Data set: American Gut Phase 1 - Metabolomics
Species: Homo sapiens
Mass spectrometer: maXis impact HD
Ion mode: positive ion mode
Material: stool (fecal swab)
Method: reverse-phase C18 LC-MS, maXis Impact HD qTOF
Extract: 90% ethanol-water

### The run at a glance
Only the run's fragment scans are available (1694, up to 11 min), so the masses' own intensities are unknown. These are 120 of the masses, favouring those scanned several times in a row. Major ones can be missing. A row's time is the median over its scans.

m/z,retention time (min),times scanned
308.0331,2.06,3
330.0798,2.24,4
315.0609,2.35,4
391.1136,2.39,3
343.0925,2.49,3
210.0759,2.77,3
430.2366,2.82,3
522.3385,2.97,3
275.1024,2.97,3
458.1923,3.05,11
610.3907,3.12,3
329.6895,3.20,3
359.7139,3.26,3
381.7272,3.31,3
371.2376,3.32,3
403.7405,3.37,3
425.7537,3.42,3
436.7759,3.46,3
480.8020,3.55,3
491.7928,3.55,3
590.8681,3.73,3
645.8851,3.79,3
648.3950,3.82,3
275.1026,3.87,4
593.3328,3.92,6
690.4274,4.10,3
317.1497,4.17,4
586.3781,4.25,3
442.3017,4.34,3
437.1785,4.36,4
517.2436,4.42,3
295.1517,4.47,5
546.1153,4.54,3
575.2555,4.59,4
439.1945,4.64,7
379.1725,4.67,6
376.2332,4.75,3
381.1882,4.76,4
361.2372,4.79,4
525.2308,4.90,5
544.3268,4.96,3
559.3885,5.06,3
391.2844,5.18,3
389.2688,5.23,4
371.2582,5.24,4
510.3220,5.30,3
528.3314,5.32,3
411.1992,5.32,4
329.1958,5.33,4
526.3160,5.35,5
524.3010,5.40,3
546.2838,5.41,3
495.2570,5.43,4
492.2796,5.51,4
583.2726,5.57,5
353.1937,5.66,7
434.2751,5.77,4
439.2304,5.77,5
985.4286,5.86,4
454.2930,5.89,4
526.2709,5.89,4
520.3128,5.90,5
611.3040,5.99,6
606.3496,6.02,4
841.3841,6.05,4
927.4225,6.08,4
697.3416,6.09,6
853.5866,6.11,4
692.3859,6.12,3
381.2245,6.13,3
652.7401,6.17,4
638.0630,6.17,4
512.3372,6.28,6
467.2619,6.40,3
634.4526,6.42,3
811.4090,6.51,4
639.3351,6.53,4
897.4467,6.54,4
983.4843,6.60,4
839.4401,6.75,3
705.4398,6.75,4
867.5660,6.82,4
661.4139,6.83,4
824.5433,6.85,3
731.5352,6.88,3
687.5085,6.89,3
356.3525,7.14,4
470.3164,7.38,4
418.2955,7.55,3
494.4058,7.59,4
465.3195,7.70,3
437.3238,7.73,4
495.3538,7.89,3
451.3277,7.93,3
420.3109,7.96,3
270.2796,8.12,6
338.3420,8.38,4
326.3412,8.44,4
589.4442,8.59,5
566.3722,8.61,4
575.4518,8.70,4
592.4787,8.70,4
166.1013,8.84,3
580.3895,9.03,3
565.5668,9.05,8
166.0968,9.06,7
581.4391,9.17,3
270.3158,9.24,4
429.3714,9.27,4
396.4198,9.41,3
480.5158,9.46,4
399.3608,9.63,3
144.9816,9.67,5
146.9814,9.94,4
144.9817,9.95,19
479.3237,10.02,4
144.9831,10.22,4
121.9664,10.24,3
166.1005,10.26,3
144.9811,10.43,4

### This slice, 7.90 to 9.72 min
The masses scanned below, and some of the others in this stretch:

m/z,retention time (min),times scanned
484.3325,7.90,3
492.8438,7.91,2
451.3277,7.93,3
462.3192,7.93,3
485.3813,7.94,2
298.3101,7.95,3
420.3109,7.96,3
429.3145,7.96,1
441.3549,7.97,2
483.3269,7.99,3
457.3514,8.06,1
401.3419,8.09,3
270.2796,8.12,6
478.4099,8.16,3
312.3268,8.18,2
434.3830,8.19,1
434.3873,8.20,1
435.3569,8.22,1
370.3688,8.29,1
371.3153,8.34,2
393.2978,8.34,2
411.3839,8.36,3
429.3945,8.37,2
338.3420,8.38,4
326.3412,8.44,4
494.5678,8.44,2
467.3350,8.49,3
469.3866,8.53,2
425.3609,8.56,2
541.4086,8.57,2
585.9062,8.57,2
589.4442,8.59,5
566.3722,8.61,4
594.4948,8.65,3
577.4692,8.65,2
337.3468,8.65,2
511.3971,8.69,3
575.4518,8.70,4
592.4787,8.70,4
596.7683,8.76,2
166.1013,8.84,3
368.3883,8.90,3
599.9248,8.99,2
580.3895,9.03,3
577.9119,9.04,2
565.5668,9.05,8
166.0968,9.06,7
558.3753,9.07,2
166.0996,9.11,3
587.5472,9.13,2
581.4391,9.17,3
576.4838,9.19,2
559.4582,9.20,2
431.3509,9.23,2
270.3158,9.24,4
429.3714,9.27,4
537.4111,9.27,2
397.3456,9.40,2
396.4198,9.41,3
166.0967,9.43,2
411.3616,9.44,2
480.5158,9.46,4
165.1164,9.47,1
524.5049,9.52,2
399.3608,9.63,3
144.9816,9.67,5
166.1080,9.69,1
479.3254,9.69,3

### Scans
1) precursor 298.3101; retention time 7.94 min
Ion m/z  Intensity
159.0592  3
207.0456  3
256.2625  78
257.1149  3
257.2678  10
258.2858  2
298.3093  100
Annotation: Likely formula C19H39NO ([M+H]+, ion C19H40NO+). A better scan would help confirm this.
Peak assignments: m/z 256.2625 C16H34NO+ (C3H6 lost) | m/z 298.3093 C19H40NO+ (precursor)

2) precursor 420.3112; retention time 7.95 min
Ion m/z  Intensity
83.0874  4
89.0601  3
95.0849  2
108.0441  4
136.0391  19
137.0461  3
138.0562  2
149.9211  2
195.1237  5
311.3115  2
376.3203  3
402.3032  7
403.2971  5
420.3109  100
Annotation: Likely formula C25H41NO4 ([M+H]+, ion C25H42NO4+). Class: Benzene and substituted derivatives.
Peak assignments: m/z 95.0849 C7H11+ | m/z 108.0441 C6H6NO+ | m/z 136.0391 C7H6NO2+ | m/z 137.0461 C7H7NO2+• | m/z 376.3203 C24H42NO2+ (CO2 lost) | m/z 420.3109 C25H42NO4+ (precursor)

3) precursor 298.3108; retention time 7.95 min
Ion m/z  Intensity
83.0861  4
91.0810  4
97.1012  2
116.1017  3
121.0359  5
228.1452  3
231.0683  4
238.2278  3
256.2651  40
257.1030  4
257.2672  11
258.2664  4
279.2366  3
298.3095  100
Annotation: Ion formula C19H40NO+; adduct and structure open. A better scan would help confirm this.

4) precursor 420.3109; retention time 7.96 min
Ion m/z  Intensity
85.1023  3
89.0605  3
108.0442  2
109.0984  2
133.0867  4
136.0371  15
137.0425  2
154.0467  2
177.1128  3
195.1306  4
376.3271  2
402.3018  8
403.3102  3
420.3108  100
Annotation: Best ion formula, uncertain: C25H42NO4+.

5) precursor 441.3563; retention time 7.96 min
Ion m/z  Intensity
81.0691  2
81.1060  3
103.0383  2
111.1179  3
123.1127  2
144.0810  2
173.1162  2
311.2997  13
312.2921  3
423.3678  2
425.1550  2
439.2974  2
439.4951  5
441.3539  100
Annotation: Best ion formula, uncertain: C26H49O5+. A better scan would help confirm this.

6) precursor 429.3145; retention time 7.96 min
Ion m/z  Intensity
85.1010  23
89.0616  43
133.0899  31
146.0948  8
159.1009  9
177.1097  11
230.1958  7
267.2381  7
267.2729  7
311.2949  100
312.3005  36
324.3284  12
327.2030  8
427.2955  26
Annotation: Fragments with one fitting formula: 85.1010 C6H13+. No formula scored well. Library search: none.

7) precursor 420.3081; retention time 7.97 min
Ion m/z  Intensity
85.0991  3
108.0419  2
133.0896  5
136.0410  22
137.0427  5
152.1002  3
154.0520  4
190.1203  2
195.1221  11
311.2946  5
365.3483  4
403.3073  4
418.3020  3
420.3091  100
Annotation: Best ion formula, uncertain: C25H42NO4+. A better scan would help confirm this.

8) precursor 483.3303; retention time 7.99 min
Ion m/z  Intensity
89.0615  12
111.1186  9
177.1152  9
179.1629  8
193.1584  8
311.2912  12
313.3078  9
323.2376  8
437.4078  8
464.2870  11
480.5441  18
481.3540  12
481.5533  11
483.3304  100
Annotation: Best ion formula, uncertain: C25H48NaO7+. Another ion of the same compound would help confirm this.

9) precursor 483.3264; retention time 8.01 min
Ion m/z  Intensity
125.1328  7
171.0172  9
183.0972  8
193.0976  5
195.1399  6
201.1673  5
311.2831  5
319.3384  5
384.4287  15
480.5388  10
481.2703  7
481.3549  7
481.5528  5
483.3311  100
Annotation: Best ion formula, uncertain: C25H48NaO7+. Another ion of the same compound would help confirm this.

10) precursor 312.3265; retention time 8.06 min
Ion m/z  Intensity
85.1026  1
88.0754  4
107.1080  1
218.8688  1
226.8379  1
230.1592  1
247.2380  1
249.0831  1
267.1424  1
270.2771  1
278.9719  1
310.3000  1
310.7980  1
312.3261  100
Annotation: Best ion formula, uncertain: C20H42NO+.

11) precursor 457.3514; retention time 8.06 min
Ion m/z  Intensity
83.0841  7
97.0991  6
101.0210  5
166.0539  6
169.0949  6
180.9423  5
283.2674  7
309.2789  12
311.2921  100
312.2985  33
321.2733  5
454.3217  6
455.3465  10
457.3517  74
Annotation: Best ion formula, uncertain: C26H49O6+. A better scan would help confirm this.
Peak assignments: m/z 309.2789 C20H37O2+ | m/z 311.2921 C20H39O2+

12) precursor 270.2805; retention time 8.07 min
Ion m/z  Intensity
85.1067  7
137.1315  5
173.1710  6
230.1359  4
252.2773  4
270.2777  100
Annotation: Ion formula C17H36NO+; adduct and structure open. A better scan would help confirm this.

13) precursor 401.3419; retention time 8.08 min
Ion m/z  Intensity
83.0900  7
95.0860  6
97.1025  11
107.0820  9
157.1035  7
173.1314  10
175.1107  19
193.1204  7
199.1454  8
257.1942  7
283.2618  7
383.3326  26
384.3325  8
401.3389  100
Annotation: Ion formula C27H45O2+; adduct and structure open.

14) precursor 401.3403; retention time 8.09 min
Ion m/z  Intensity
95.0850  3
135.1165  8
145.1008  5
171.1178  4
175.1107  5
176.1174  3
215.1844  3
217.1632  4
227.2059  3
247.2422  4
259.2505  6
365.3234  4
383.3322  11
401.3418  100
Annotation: Ion formula C27H45O2+; adduct and structure open.

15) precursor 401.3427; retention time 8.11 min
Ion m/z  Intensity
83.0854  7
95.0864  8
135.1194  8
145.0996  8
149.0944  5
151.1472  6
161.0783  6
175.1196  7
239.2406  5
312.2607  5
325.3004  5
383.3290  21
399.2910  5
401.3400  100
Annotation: Best ion formula, uncertain: C27H45O2+.

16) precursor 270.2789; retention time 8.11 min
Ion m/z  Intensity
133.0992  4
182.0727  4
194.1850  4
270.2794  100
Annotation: Best ion formula, uncertain: C17H36NO+.

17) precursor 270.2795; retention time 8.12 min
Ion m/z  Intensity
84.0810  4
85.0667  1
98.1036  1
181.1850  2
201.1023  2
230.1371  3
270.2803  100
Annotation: Best ion formula, uncertain: C17H36NO+.

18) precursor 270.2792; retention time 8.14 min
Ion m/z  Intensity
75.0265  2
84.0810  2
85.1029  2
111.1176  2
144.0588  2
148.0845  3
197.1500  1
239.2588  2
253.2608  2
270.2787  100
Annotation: Best ion formula, uncertain: C17H36NO+.

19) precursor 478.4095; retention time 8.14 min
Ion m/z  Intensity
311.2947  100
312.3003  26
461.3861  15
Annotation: Ion formula C26H56NO6+; adduct and structure open. Much of the strong signal is not assigned to this ion.

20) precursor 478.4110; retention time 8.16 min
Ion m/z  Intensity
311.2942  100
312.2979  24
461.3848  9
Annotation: Ion formula C26H56NO6+; adduct and structure open. Much of the strong signal is not assigned to this ion.

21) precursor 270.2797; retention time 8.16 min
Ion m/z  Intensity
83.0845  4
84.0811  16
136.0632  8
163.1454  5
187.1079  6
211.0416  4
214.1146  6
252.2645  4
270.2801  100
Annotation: Best ion formula, uncertain: C17H36NO+.

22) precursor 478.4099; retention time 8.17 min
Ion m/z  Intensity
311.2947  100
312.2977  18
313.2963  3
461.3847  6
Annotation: Ion formula C26H56NO6+; adduct and structure open. Much of the strong signal is not assigned to this ion.

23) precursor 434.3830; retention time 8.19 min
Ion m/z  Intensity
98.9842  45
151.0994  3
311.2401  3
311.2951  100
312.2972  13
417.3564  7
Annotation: Ion formula C24H52NO5+; adduct and structure open. Much of the strong signal is not assigned to this ion.

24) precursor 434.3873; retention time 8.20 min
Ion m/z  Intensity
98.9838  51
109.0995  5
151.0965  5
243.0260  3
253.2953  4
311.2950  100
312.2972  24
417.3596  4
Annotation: Ion formula C24H52NO5+; adduct and structure open. Much of the strong signal is not assigned to this ion.

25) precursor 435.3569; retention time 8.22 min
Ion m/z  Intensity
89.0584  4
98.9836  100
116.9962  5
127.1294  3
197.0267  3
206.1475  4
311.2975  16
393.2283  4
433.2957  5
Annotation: [M+H]+ of C24H51O4P; best candidate, uncertain: Tris(2-ethylhexyl)phosphate, CCCCC(CC)COP(=O)(OCC(CC)CCCC)OCC(CC)CCCC. Class: Organic phosphoric acids and derivatives. A better scan would help confirm this.
Peak assignments: m/z 98.9836 H4O4P+
Structure candidates for C24H51O4P [M+H]+, most likely first: Tris(2-ethylhexyl)phosphate, CCCCC(CC)COP(=O)(OCC(CC)CCCC)OCC(CC)CCCC (55%) | dodecyl dihexyl phosphate, CCCCCCCCCCCCOP(=O)(OCCCCCC)OCCCCCC (6%) | trioctyl phosphate, CCCCCCCCOP(=O)(OCCCCCCCC)OCCCCCCCC (5%) | not listed (34%)

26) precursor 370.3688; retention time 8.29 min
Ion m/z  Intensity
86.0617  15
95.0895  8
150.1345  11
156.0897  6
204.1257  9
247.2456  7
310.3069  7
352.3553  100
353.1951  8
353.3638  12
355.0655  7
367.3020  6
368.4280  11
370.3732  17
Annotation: Ion formula C23H48NO2+; adduct and structure open. A better scan would help confirm this.
Peak assignments: m/z 352.3553 C23H46NO+ (H2O lost)

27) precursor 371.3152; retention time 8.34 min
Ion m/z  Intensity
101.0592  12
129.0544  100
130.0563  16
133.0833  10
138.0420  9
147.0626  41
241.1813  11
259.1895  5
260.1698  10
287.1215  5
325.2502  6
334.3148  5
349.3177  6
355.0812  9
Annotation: Ion formula C22H43O4+; adduct and structure open. A better scan would help confirm this.
Peak assignments: m/z 101.0592 C5H9O2+ | m/z 129.0544 C6H9O3+ | m/z 259.1895 C14H27O4+

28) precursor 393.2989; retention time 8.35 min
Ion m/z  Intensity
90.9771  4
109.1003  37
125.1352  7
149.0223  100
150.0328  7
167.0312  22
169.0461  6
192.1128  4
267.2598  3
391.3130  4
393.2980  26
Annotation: Best ion formula, uncertain: C22H42NaO4+.

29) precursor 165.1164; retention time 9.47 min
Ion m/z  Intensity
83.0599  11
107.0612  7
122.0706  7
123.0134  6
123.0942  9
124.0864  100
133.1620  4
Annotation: Ion formula C8H13N4+; adduct and structure open.
Peak assignments: m/z 83.0599 C4H7N2+ (C4H6N2 lost) | m/z 122.0706 C6H8N3+ (C2H5N lost) | m/z 124.0864 C6H10N3+ (C2H3N lost)

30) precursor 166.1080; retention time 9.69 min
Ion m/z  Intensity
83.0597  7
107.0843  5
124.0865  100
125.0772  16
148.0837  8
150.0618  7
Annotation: Likely formula C7H11N5 ([M+H]+, ion C7H12N5+). Class: Diazines.
Peak assignments: m/z 83.0597 C4H7N2+ (C3H5N3 lost) | m/z 124.0865 C6H10N3+ (CH2N2 lost)
Structure candidates for C7H11N5 [M+H]+, most likely first: 2-(4,6-dimethylpyrimidin-2-yl)guanidine, Cc1cc(C)nc(N=C(N)N)n1 (21%) | 2-(2,6-dimethylpyrimidin-4-yl)guanidine, Cc1cc(N=C(N)N)nc(C)n1 (8%) | not listed (71%)

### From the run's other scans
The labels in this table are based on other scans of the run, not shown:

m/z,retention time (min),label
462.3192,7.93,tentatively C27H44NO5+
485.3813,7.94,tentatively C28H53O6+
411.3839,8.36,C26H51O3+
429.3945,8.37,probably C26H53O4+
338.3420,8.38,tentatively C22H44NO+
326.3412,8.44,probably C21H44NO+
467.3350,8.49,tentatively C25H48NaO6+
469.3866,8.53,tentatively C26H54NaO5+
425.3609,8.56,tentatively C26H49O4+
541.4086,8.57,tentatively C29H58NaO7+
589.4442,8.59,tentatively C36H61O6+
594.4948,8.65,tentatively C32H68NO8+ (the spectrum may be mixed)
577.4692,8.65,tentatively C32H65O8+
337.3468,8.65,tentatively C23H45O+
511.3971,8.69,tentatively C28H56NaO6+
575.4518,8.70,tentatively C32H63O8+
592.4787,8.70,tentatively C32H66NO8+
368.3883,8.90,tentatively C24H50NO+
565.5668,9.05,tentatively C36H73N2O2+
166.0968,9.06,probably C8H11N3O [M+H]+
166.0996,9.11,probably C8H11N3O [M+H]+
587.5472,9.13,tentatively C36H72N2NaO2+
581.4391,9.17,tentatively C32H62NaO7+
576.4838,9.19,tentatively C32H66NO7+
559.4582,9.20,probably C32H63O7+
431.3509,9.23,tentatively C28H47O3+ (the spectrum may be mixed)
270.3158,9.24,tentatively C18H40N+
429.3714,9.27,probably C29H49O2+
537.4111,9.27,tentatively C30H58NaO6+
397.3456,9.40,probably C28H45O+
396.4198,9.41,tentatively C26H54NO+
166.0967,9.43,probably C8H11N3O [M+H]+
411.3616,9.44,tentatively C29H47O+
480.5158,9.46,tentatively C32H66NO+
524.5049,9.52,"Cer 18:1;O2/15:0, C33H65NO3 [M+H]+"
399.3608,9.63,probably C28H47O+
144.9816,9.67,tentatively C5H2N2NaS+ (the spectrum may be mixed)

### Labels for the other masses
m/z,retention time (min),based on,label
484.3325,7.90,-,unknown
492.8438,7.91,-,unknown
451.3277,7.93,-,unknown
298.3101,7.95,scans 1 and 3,probably C19H39NO [M+H]+
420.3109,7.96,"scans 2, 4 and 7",probably C25H41NO4 [M+H]+
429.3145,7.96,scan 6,unknown
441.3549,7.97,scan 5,tentatively C26H49O5+
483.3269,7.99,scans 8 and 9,tentatively C25H48NaO7+
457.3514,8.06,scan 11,tentatively C26H49O6+
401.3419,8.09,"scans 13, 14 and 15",probably C27H45O2+
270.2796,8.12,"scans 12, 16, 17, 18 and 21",probably C17H36NO+
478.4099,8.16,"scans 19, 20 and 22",probably C26H56NO6+ (the spectrum may be mixed)
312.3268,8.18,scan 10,tentatively C20H42NO+
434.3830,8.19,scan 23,probably C24H52NO5+ (the spectrum may be mixed)
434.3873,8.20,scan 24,probably C24H52NO5+ (the spectrum may be mixed)
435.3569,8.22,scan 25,"tentatively Tris(2-ethylhexyl)phosphate, C24H51O4P [M+H]+, usually a lab contaminant"
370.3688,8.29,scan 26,probably C23H48NO2+
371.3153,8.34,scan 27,probably C22H43O4+
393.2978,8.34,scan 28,tentatively C22H42NaO4+
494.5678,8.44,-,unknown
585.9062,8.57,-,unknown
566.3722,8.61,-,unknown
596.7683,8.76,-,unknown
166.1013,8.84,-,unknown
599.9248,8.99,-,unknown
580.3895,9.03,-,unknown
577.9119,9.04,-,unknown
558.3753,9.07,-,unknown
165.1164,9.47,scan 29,C8H13N4+
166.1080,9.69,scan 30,probably C7H11N5 [M+H]+
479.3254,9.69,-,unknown